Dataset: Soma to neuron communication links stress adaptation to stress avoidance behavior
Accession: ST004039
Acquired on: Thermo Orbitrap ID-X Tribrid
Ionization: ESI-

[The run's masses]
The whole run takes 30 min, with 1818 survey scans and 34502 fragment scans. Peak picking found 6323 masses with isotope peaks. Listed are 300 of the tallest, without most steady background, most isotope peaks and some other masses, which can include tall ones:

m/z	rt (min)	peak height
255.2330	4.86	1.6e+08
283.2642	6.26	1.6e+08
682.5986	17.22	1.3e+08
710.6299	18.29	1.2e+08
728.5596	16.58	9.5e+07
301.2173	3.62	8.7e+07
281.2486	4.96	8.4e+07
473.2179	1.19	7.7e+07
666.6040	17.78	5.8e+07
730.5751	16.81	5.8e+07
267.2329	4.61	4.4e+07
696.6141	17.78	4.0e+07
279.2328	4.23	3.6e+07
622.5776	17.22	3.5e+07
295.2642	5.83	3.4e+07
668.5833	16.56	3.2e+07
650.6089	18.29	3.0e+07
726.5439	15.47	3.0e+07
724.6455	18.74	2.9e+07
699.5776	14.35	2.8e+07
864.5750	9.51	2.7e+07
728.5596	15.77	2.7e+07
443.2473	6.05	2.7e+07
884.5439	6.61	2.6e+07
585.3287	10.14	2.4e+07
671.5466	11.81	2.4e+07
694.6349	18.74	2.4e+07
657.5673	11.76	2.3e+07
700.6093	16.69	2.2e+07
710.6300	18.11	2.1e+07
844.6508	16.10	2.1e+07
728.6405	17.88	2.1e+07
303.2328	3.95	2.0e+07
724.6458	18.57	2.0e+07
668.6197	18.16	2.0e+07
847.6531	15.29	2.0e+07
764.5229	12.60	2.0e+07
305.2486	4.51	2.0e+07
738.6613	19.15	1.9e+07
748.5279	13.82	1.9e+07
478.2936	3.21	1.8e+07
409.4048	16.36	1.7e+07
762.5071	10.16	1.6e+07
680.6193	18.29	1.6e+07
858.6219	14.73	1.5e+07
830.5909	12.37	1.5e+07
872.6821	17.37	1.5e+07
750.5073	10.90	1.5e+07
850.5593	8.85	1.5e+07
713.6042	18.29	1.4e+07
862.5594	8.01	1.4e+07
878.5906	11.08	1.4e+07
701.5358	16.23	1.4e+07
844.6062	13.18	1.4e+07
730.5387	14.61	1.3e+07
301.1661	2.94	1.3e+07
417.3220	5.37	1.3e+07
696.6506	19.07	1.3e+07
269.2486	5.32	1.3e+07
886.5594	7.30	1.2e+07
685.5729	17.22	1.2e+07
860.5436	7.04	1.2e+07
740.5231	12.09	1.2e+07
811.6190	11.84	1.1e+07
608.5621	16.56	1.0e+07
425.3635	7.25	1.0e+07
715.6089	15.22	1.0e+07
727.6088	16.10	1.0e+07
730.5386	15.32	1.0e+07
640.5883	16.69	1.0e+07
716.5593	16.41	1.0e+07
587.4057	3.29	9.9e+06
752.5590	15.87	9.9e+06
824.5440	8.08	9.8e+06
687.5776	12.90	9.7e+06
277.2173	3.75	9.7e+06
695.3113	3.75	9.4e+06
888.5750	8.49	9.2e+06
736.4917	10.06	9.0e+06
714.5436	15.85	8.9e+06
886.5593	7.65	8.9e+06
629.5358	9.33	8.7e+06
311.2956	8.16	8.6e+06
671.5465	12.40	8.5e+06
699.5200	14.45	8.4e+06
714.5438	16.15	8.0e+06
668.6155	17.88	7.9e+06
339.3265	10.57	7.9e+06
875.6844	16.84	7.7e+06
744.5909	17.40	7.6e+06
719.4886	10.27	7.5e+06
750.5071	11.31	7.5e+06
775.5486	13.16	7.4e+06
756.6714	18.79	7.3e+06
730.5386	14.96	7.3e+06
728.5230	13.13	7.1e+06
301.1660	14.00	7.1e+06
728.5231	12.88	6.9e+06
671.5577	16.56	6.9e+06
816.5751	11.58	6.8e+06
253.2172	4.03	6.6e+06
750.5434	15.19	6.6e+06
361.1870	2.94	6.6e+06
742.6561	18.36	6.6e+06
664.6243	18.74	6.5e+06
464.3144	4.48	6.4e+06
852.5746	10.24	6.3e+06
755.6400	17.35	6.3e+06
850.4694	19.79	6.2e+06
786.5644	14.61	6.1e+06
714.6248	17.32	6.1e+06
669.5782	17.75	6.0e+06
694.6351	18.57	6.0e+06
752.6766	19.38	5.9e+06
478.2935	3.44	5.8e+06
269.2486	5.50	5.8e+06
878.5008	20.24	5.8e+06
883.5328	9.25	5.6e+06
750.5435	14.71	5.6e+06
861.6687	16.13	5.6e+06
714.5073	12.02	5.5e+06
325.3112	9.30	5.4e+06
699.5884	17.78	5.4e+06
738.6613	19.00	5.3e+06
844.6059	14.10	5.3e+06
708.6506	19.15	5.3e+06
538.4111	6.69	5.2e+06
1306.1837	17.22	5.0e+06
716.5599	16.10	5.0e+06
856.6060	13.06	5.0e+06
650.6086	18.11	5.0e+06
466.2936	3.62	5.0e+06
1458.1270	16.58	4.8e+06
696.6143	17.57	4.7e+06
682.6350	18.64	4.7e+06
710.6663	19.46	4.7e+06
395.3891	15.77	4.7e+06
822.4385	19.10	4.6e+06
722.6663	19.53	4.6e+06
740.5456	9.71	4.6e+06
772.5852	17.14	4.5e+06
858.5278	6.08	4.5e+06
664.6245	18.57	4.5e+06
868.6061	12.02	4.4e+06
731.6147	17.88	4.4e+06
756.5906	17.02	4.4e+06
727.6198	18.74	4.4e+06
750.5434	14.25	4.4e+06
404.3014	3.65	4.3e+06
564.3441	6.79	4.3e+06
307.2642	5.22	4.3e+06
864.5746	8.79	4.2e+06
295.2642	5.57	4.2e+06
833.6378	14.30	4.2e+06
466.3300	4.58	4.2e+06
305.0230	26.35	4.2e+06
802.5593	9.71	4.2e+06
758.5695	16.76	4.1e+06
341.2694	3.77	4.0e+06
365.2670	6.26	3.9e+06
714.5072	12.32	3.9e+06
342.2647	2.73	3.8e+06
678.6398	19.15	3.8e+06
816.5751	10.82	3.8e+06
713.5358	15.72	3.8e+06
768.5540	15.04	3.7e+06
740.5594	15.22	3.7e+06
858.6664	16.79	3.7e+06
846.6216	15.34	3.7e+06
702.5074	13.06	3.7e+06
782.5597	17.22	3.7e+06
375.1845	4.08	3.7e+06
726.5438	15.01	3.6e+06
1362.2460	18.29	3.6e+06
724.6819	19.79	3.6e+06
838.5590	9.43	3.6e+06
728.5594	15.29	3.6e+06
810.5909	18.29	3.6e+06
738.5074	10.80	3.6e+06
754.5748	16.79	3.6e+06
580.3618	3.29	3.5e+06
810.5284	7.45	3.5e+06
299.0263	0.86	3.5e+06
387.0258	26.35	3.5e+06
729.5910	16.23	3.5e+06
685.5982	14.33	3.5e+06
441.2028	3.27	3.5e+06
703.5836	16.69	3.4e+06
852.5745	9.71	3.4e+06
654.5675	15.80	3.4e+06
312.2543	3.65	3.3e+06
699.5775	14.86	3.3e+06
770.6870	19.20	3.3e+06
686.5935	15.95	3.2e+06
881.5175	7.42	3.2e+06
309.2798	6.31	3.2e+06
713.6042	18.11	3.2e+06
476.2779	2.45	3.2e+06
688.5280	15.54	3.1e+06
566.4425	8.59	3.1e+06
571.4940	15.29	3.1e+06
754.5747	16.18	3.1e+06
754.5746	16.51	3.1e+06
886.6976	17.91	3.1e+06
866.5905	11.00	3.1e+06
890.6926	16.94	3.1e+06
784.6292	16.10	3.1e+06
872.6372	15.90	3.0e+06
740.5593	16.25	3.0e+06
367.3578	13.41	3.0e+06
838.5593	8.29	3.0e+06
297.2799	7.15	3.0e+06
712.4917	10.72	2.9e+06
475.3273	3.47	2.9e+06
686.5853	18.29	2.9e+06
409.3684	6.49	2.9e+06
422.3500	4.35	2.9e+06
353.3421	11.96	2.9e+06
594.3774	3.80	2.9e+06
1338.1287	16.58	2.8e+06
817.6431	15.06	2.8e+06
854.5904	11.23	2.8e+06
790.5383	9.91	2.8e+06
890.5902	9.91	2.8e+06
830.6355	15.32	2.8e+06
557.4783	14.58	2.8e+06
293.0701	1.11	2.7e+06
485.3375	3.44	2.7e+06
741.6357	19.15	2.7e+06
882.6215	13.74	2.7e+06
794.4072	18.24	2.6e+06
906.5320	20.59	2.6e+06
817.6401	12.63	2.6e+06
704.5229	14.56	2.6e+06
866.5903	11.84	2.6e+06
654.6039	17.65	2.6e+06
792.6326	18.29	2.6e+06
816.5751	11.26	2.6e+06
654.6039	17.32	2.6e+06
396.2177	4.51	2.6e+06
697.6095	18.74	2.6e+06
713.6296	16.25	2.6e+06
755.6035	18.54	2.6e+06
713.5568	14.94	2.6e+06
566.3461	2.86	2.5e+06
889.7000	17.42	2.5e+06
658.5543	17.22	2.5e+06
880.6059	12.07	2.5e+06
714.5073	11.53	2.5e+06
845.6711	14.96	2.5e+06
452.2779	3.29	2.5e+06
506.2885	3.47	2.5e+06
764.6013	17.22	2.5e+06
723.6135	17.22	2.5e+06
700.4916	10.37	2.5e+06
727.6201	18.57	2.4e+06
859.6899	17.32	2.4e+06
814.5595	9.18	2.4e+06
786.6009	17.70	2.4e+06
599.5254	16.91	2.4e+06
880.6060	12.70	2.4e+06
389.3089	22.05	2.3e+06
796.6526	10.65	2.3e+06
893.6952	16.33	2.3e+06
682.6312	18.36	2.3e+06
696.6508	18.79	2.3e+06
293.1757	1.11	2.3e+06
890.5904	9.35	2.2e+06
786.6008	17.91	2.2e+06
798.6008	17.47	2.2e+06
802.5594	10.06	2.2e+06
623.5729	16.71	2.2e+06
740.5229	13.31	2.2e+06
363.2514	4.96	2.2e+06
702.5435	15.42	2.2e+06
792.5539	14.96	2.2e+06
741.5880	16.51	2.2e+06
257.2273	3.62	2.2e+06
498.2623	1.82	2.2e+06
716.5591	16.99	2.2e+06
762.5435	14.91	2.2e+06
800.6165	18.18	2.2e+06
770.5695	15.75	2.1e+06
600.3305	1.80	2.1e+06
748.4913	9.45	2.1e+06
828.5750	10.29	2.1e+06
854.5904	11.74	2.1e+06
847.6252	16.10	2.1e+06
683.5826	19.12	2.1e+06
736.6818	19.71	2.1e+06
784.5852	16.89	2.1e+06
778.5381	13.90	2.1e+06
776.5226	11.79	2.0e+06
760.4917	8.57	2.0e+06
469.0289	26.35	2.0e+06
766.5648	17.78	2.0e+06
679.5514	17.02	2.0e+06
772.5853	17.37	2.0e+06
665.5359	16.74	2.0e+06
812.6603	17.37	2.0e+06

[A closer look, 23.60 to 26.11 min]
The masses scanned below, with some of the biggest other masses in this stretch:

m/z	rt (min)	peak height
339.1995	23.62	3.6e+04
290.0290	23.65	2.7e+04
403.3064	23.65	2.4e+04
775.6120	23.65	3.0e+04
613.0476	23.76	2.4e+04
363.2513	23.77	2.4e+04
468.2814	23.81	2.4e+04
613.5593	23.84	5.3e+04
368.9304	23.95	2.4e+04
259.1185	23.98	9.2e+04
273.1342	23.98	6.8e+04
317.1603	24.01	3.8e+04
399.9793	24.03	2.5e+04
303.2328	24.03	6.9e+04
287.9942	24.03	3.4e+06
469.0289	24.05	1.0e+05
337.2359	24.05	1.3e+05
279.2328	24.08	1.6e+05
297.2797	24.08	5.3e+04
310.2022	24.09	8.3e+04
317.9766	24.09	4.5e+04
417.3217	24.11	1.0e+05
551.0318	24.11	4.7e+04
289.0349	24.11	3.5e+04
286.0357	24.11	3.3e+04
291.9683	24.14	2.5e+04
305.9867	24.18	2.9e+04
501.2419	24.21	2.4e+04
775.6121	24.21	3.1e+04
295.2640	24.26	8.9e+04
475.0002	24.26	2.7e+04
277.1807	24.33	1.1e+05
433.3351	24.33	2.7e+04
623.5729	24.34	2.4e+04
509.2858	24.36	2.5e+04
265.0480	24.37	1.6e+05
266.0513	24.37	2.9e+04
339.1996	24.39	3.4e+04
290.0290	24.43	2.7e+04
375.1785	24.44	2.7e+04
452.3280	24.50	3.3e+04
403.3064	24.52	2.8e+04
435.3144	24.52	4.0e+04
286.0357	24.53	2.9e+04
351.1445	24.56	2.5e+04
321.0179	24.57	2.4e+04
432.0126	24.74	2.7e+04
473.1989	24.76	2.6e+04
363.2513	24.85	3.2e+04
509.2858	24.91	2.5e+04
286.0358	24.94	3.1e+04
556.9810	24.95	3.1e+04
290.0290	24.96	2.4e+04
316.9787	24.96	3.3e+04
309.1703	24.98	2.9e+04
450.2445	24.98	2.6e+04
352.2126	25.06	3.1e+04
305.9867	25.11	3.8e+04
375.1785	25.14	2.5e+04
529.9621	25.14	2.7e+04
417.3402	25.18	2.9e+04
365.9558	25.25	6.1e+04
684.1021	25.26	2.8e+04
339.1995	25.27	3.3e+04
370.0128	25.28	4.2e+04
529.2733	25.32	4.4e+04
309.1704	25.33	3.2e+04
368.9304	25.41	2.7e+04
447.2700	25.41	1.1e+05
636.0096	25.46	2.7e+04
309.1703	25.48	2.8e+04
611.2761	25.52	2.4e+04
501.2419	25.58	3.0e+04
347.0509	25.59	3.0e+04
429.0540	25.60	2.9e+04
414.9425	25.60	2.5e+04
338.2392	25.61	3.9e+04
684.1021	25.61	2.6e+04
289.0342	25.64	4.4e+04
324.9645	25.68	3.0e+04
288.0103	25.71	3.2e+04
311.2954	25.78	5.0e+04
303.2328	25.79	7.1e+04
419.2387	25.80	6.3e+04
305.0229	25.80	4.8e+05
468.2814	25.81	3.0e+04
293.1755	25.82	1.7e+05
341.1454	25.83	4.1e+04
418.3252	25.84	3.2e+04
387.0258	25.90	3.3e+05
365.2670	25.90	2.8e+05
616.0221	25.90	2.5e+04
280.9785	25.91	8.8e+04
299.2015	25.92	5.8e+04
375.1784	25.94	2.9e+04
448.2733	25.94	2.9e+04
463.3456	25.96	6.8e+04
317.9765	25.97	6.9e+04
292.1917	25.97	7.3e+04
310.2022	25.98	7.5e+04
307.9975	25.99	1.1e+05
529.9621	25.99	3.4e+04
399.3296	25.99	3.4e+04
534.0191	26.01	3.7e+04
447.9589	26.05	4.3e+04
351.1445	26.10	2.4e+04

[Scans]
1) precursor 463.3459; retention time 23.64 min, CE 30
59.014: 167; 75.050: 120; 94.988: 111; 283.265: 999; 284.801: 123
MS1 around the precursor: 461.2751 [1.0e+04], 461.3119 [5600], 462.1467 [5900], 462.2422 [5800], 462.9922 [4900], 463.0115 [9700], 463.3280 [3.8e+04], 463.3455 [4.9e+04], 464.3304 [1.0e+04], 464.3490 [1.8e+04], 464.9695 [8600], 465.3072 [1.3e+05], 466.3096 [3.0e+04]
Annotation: Ranked ion formulas (unconfirmed): C25H51O5S-, score 0.16. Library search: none. The spectrum may be mixed.

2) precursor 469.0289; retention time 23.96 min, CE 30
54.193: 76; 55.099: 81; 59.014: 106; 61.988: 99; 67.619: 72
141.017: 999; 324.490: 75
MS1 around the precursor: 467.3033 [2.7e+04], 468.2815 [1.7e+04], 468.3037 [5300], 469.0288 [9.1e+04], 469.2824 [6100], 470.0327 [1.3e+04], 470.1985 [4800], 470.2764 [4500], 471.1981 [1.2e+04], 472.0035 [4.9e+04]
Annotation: Likely salt cluster ion: C12H18O12Na5-.

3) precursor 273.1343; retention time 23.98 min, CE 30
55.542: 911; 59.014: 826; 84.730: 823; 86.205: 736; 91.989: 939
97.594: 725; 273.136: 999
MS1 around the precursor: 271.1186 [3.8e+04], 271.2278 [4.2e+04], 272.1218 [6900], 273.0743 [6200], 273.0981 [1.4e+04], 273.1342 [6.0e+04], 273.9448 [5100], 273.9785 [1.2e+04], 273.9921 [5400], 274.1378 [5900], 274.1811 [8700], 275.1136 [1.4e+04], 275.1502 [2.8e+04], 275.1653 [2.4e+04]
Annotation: Tentative composition C13H21O6-. This scan alone may not settle the call. Some main peaks are unassigned, so the spectrum may be mixed.

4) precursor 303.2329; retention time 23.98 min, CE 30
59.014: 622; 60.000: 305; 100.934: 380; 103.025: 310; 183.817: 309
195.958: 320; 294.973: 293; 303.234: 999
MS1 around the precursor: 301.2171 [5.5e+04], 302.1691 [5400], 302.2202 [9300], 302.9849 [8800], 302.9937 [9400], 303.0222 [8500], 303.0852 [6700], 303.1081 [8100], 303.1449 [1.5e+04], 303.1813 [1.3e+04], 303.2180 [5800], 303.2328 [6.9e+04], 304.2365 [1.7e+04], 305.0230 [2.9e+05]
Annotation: Tentative composition C20H31O2-. This scan alone may not settle the call. The spectrum may be mixed.

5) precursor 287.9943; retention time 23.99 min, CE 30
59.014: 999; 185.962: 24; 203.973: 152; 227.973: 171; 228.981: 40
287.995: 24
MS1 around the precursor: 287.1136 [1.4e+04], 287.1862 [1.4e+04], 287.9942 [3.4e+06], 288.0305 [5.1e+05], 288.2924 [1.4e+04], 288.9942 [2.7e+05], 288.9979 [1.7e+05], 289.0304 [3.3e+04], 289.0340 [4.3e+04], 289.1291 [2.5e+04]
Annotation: Neutral losses: C2H4O2 to 227.973. Ranked ion formulas (unconfirmed): C8H8N3O5P2-, score 0.55. The first would be C8H9N3O5P2 as [M-H]-. Assuming C8H8N3O5P2-: fragment formulas: 227.973 C6H4N3O3P2-, 203.973 C4H4N3O3P2-, 59.014 C2H3O2-. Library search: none.

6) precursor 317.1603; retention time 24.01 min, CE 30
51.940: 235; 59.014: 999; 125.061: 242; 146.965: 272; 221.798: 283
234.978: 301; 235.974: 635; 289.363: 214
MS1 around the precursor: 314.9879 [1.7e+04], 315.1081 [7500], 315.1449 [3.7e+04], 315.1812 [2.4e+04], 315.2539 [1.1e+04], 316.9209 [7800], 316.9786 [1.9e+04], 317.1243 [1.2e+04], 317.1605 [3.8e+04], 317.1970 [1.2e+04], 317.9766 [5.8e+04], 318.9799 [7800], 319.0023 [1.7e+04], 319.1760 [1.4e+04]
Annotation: Tentative composition C15H25O7-. This scan alone may not settle the call. Some main peaks are unassigned, so the spectrum may be mixed. The spectrum may be mixed.

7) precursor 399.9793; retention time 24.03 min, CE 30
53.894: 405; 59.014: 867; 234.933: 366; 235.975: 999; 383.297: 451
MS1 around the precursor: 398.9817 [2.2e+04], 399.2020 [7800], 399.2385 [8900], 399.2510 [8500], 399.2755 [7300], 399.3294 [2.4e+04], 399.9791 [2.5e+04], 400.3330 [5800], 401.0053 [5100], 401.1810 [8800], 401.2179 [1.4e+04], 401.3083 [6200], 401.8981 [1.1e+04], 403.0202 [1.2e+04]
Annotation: Likely salt cluster ion: C8H14NO10PNa2K-. This scan alone may not settle the call. The spectrum may be mixed.

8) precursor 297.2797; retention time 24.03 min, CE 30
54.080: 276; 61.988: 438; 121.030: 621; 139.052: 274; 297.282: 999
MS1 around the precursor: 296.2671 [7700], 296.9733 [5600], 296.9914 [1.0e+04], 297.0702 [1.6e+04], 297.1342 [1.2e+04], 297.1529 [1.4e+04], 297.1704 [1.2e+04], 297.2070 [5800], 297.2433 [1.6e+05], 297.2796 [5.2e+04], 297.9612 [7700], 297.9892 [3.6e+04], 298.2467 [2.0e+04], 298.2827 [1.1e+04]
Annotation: Tentative composition C19H37O2-. The spectrum may be mixed.

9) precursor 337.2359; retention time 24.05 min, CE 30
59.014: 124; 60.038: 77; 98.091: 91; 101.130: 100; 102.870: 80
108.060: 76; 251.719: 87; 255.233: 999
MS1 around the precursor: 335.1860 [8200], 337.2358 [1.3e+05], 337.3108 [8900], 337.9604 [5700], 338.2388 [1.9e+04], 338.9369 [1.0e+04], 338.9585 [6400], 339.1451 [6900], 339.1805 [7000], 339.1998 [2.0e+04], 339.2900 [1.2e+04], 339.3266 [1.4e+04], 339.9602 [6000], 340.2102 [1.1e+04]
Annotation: Tentative composition C18H34NaO4-. Another ion of the same compound would help confirm this.
Assigned peaks:
  59.014 C2H3O2-
  255.233 C16H31O2-

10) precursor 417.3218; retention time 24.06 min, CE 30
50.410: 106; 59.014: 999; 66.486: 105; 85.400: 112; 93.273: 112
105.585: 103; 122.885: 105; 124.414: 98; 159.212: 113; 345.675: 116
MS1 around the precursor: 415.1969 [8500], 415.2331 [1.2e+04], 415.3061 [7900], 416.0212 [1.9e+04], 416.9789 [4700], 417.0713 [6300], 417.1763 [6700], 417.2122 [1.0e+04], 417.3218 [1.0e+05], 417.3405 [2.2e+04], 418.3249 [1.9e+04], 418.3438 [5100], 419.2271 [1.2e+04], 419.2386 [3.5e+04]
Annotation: The ion is C23H45O6-.
Assigned peaks:
  59.014 C2H3O2-

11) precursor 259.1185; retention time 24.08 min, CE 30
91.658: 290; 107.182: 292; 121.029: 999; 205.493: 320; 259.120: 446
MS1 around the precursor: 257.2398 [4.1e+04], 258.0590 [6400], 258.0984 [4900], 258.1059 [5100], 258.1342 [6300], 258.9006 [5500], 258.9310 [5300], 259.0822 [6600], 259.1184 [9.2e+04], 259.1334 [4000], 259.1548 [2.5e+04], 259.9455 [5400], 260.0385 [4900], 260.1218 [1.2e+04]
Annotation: Tentative composition C12H19O6-. This scan alone may not settle the call.
Assigned peaks:
  121.029 C7H5O2-
  259.120 precursor

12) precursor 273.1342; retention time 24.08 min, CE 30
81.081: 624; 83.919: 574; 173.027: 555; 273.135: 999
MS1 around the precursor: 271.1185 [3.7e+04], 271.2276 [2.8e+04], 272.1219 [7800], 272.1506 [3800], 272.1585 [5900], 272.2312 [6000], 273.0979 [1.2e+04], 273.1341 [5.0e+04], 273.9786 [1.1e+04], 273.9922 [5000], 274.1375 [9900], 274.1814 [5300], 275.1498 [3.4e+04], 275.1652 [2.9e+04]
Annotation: Tentative composition C13H21O6-. This scan alone may not settle the call. Some main peaks are unassigned, so the spectrum may be mixed.

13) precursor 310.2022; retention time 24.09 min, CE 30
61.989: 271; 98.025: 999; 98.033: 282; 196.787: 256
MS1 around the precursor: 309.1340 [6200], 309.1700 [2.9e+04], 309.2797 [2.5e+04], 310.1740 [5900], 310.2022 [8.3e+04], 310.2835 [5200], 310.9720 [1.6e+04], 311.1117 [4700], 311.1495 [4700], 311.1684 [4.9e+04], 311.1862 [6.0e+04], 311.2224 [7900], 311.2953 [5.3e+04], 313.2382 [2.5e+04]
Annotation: Tentative composition C17H28NO4-.
Assigned peaks:
  98.025 C4H4NO2-

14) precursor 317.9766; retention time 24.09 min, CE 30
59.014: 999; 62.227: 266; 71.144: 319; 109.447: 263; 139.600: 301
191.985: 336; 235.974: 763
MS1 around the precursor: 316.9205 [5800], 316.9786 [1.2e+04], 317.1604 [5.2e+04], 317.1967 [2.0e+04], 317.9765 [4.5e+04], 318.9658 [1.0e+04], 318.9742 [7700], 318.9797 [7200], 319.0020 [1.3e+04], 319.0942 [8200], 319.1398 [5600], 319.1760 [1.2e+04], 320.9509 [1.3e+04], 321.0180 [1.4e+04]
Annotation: Likely salt cluster ion: C6H11NO8PNaK-. This scan alone may not settle the call.

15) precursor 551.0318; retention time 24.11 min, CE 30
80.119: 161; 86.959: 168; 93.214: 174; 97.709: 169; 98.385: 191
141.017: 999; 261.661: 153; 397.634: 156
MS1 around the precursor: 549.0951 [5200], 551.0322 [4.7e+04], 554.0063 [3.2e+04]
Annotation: Likely salt cluster ion: C14H21O14Na6-. This scan alone may not settle the call.

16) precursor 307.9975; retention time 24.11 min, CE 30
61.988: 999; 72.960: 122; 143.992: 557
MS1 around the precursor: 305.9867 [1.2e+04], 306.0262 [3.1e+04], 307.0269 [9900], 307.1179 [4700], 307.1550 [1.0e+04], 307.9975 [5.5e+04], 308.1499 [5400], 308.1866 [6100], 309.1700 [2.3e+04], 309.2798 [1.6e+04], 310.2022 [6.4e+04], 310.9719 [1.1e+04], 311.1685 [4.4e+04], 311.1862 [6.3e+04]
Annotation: Likely salt cluster ion: C6H9NO9Na3-.

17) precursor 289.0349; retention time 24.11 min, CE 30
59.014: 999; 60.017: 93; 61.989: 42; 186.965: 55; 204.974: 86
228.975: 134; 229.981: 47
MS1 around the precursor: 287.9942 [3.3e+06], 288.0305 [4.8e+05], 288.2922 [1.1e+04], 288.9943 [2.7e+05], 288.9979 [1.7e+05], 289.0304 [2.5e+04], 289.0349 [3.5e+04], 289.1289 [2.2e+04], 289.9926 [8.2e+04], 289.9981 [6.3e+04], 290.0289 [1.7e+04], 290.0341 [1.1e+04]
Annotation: Ranked ion formulas (unconfirmed): C14H9O7-, score 0.46. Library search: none. The spectrum may be mixed.

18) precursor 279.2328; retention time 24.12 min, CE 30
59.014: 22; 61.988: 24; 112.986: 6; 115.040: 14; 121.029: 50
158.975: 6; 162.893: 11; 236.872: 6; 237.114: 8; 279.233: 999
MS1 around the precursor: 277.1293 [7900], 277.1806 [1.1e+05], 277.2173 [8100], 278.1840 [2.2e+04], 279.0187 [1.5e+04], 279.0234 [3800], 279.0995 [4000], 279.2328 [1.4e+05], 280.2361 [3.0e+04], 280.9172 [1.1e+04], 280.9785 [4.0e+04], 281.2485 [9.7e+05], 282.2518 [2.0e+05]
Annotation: The ion is C18H31O2-.

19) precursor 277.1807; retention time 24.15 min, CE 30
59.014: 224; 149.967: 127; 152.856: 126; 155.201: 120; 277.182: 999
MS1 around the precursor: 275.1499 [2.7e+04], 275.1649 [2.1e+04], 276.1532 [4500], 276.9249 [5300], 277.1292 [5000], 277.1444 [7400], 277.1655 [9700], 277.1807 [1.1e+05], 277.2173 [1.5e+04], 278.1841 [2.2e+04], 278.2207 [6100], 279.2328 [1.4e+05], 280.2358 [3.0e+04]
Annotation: The ion is C17H25O3-.

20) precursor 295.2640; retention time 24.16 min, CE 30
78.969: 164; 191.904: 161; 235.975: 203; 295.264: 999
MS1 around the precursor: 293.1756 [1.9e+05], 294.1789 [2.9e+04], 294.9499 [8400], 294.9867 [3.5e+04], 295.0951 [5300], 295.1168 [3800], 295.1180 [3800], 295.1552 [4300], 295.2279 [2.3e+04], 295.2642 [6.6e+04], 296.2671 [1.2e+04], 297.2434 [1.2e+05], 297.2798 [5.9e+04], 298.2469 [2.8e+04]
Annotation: Tentative composition C19H35O2-. The spectrum may be mixed.

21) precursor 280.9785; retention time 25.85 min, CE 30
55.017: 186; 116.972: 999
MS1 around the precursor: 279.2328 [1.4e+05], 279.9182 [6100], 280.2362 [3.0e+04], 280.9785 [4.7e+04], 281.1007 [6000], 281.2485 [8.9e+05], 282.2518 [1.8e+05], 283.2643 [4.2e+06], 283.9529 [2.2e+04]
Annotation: Likely salt cluster ion: C6H9O6ClNa3-. This scan alone may not settle the call. The spectrum may be mixed.

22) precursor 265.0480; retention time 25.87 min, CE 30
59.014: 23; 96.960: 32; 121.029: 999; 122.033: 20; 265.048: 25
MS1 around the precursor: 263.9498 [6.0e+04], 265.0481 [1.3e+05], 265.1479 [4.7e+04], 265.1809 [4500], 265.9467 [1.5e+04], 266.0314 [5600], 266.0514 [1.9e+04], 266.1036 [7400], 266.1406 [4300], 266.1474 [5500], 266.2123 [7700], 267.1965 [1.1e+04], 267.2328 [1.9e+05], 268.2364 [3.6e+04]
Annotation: Ranked ion formulas (unconfirmed): C9H14O7P-, score 0.89. The first would be C9H15O7P as [M-H]-. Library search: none.

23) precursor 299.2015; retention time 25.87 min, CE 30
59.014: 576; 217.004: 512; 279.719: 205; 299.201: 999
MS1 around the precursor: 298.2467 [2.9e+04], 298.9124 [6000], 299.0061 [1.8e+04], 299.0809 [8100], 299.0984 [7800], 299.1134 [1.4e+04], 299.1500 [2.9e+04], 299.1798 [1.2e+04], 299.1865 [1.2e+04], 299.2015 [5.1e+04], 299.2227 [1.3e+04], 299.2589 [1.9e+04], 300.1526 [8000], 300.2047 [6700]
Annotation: Tentative composition C20H27O2-. This scan alone may not settle the call. The spectrum may be mixed.

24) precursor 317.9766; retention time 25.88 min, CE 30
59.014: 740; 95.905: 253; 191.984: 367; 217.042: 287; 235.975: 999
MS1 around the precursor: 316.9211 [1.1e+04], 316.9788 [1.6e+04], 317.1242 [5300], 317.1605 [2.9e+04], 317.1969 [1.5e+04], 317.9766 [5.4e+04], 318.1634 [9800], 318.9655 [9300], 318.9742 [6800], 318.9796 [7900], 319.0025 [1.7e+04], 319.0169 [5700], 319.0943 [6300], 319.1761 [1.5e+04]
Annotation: Likely inorganic or metal-containing ion.

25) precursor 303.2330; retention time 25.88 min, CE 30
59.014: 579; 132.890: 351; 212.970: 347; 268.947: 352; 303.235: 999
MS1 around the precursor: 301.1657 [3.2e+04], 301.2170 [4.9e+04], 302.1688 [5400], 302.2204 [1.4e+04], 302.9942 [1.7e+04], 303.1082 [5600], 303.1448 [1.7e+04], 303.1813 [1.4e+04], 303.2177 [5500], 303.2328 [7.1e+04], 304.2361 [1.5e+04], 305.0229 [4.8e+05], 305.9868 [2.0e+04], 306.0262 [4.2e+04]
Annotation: The ion is C20H31O2-. This scan alone may not settle the call.

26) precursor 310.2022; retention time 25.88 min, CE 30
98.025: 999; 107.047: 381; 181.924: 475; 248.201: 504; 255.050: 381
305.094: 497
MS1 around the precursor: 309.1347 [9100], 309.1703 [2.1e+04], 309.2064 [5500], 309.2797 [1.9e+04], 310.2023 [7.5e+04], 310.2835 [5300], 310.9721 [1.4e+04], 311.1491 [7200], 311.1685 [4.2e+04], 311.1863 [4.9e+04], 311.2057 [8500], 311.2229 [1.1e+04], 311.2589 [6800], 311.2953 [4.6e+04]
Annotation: The ion is C17H28NO4-. This scan alone may not settle the call. Some main peaks are unassigned, so the spectrum may be mixed.

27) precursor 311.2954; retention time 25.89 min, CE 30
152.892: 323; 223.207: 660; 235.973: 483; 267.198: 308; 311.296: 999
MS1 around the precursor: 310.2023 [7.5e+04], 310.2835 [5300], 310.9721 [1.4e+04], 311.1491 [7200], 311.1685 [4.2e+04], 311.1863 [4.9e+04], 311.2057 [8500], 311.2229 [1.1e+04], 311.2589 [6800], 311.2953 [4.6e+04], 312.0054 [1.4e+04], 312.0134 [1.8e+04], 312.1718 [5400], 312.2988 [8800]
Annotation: Tentative composition C20H39O2-. The spectrum may be mixed.

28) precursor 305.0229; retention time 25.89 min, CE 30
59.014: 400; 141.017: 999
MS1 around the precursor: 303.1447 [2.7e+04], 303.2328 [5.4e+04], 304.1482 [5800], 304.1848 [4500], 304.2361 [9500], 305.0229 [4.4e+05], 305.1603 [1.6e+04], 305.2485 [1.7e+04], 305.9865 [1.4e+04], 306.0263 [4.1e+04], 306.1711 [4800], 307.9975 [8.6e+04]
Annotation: Likely salt cluster ion: C8H12O8Na3-.

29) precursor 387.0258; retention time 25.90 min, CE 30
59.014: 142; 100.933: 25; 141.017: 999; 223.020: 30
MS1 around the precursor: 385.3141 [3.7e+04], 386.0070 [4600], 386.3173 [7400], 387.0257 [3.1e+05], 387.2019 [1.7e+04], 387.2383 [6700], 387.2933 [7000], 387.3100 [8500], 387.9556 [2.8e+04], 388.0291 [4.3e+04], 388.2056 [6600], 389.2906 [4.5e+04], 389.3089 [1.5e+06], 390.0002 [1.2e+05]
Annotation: Likely salt cluster ion: C10H15O10Na4-.

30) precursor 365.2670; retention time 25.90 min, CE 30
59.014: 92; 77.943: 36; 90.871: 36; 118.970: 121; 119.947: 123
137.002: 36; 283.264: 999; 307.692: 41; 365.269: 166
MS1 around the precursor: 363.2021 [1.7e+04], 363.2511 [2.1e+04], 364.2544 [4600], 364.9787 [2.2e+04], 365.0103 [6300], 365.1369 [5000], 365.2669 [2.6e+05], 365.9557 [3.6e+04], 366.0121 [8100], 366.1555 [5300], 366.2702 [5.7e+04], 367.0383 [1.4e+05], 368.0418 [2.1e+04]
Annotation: Tentative composition C20H38NaO4-. Another ion of the same compound would help confirm this.
Assigned peaks:
  59.014 C2H3O2-
  283.264 C18H35O2-
  365.269 precursor

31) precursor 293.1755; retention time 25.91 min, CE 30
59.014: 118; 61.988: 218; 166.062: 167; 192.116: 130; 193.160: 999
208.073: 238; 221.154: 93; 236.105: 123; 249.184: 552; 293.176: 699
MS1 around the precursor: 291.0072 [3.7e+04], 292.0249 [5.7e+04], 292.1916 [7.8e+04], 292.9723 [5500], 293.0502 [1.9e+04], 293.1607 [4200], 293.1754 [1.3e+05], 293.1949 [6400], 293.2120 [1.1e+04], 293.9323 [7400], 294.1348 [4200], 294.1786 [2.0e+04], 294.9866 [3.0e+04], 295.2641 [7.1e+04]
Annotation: The ion is C17H25O4-. This scan alone may not settle the call.
Assigned peaks:
  59.014 C2H3O2-
  192.116 C12H16O2-•
  193.160 C13H21O-
  221.154 C14H21O2-
  236.105 C13H16O4-•
  293.176 precursor

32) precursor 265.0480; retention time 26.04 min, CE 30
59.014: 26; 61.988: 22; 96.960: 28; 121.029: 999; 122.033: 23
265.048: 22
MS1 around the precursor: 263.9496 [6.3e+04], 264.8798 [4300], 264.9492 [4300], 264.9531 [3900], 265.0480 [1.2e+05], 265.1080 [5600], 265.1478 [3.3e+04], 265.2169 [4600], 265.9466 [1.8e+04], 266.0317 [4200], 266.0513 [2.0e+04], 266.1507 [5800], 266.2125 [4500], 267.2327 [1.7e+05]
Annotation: Ranked ion formulas (unconfirmed): C9H14O7P-, score 0.89. The first would be C9H15O7P as [M-H]-. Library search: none.

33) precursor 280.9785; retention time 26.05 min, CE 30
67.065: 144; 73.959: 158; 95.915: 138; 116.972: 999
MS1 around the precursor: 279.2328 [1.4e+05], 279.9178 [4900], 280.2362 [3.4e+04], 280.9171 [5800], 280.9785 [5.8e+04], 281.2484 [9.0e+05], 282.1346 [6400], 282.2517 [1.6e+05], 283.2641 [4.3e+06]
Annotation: Likely inorganic or metal-containing ion. The spectrum may be mixed.

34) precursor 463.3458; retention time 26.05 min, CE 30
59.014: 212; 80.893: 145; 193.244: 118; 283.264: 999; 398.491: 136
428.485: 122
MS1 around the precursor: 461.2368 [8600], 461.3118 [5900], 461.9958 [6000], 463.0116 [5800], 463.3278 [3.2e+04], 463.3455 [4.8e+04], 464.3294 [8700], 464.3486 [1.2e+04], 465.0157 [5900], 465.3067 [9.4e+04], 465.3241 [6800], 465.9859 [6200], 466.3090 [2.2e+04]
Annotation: Ranked ion formulas (unconfirmed): C25H51O5S-, score 0.22. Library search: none.

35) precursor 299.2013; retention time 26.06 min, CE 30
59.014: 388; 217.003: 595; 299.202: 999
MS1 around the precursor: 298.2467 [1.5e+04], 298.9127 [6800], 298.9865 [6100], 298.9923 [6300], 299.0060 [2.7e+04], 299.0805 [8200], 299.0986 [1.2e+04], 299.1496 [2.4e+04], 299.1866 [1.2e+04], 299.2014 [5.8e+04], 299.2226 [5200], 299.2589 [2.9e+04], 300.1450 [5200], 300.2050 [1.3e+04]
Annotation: Tentative composition C20H27O2-. The spectrum may be mixed.

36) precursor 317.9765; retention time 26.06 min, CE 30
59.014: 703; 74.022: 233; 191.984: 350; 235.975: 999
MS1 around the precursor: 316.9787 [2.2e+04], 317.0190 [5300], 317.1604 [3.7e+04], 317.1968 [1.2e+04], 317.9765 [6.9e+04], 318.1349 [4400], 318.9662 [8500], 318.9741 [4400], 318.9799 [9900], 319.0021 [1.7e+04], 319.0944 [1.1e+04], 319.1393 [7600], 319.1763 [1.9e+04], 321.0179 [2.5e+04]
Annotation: Likely salt cluster ion: C6H11NO8PNaK-. This scan alone may not settle the call.

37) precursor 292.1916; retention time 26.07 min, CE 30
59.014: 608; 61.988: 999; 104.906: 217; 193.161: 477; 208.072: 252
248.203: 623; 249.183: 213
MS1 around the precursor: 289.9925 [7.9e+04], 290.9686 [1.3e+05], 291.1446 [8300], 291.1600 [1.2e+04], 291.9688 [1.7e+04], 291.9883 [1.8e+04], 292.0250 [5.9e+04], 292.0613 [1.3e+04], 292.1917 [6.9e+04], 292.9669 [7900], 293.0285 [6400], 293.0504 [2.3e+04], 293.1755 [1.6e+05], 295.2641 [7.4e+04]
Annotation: Tentative composition C17H26NO3-. Another ion of the same compound would help confirm this. The spectrum may be mixed.
Assigned peaks:
  59.014 C2H3O2-
  193.161 C13H21O-
  248.203 C16H26NO-

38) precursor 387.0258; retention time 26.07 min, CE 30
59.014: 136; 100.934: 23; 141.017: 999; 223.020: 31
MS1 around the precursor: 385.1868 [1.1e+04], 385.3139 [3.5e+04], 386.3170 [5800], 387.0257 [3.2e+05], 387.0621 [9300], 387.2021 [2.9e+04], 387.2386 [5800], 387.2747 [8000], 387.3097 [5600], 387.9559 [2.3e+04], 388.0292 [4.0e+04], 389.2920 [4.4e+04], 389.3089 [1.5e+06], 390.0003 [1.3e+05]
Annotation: Likely salt cluster ion: C10H15O10Na4-.

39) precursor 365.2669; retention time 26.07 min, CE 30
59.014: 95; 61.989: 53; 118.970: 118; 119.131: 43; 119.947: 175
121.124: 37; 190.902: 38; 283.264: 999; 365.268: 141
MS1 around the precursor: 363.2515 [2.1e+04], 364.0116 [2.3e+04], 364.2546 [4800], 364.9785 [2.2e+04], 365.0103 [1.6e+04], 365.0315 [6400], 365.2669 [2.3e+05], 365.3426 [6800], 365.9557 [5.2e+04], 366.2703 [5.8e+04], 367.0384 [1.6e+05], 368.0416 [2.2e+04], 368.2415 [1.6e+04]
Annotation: Tentative composition C20H38NaO4-. Another ion of the same compound would help confirm this.
Assigned peaks:
  59.014 C2H3O2-
  283.264 C18H35O2-
  365.268 precursor

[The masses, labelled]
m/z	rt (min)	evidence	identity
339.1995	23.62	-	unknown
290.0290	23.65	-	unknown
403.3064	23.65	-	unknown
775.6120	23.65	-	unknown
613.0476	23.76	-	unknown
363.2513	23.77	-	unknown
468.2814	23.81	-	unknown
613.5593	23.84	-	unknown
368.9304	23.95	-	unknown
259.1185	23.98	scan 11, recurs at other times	tentatively C12H19O6- (perhaps background, or a peak's tail)
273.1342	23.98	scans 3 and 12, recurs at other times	tentatively C13H21O6- (the spectrum may be mixed) (perhaps background, or a peak's tail)
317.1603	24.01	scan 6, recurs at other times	tentatively C15H25O7- (the spectrum may be mixed) (perhaps background, or a peak's tail)
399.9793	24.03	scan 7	probably a salt cluster ion
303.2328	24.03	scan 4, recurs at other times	tentatively C20H31O2- (the spectrum may be mixed) (perhaps background, or a peak's tail)
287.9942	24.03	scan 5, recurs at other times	unknown (perhaps background, or a peak's tail)
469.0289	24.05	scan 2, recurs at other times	probably a salt cluster ion (perhaps background, or a peak's tail)
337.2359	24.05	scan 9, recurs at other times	tentatively C18H34NaO4- (perhaps background, or a peak's tail)
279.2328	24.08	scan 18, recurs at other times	probably C18H31O2- (perhaps background, or a peak's tail)
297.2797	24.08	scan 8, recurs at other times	tentatively C19H37O2- (the spectrum may be mixed) (perhaps background, or a peak's tail)
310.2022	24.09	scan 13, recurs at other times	tentatively C17H28NO4- (perhaps background, or a peak's tail)
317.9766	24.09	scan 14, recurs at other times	probably a salt cluster ion (perhaps background, or a peak's tail)
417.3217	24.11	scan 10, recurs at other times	C23H45O6- (perhaps background, or a peak's tail)
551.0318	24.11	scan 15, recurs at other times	probably a salt cluster ion (perhaps background, or a peak's tail)
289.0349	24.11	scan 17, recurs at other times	unknown (perhaps background, or a peak's tail)
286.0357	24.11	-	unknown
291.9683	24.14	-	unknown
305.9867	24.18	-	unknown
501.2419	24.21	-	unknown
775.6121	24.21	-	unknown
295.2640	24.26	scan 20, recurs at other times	tentatively C19H35O2- (the spectrum may be mixed) (perhaps background, or a peak's tail)
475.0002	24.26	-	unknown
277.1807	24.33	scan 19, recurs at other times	probably C17H25O3- (perhaps background, or a peak's tail)
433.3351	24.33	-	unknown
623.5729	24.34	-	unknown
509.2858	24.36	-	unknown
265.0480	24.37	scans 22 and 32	unknown
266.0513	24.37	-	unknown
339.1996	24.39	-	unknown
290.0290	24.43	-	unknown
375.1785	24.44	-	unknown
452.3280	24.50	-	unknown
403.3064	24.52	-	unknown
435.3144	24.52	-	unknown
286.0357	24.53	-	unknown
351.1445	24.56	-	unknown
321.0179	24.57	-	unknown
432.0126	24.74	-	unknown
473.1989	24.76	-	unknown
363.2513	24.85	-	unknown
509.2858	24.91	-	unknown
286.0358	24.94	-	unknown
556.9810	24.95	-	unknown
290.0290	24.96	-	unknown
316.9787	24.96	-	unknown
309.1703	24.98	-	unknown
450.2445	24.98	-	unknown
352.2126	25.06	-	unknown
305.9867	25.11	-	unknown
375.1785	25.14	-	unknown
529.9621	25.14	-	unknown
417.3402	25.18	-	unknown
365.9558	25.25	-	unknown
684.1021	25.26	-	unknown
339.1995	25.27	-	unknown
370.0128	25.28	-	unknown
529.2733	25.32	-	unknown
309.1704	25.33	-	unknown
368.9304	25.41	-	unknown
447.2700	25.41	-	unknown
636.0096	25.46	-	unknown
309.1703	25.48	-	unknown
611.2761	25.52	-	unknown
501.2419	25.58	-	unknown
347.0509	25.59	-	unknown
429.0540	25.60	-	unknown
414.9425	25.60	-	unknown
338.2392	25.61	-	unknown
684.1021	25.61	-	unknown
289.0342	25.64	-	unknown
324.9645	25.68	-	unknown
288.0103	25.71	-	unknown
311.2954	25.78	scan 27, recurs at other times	tentatively C20H39O2- (the spectrum may be mixed) (perhaps background, or a peak's tail)
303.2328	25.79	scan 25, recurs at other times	probably C20H31O2- (perhaps background, or a peak's tail)
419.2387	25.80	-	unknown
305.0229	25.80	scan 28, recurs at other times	probably a salt cluster ion (perhaps background, or a peak's tail)
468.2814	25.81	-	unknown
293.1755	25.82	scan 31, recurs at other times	probably C17H25O4- (perhaps background, or a peak's tail)
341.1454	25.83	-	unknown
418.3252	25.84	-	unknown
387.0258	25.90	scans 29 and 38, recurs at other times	probably a salt cluster ion (perhaps background, or a peak's tail)
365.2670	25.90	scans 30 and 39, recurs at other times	tentatively C20H38NaO4- (perhaps background, or a peak's tail)
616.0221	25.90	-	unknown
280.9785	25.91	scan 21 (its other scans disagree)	probably a salt cluster ion
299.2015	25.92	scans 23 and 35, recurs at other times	tentatively C20H27O2- (the spectrum may be mixed) (perhaps background, or a peak's tail)
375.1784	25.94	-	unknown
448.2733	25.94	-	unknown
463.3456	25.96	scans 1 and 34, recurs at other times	unknown (perhaps background, or a peak's tail)
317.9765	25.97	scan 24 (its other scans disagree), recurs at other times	probably an inorganic or metal-containing ion (perhaps background, or a peak's tail)
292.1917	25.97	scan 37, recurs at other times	tentatively C17H26NO3- (the spectrum may be mixed) (perhaps background, or a peak's tail)
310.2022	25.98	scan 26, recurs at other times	probably C17H28NO4- (the spectrum may be mixed) (perhaps background, or a peak's tail)
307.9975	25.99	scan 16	probably a salt cluster ion
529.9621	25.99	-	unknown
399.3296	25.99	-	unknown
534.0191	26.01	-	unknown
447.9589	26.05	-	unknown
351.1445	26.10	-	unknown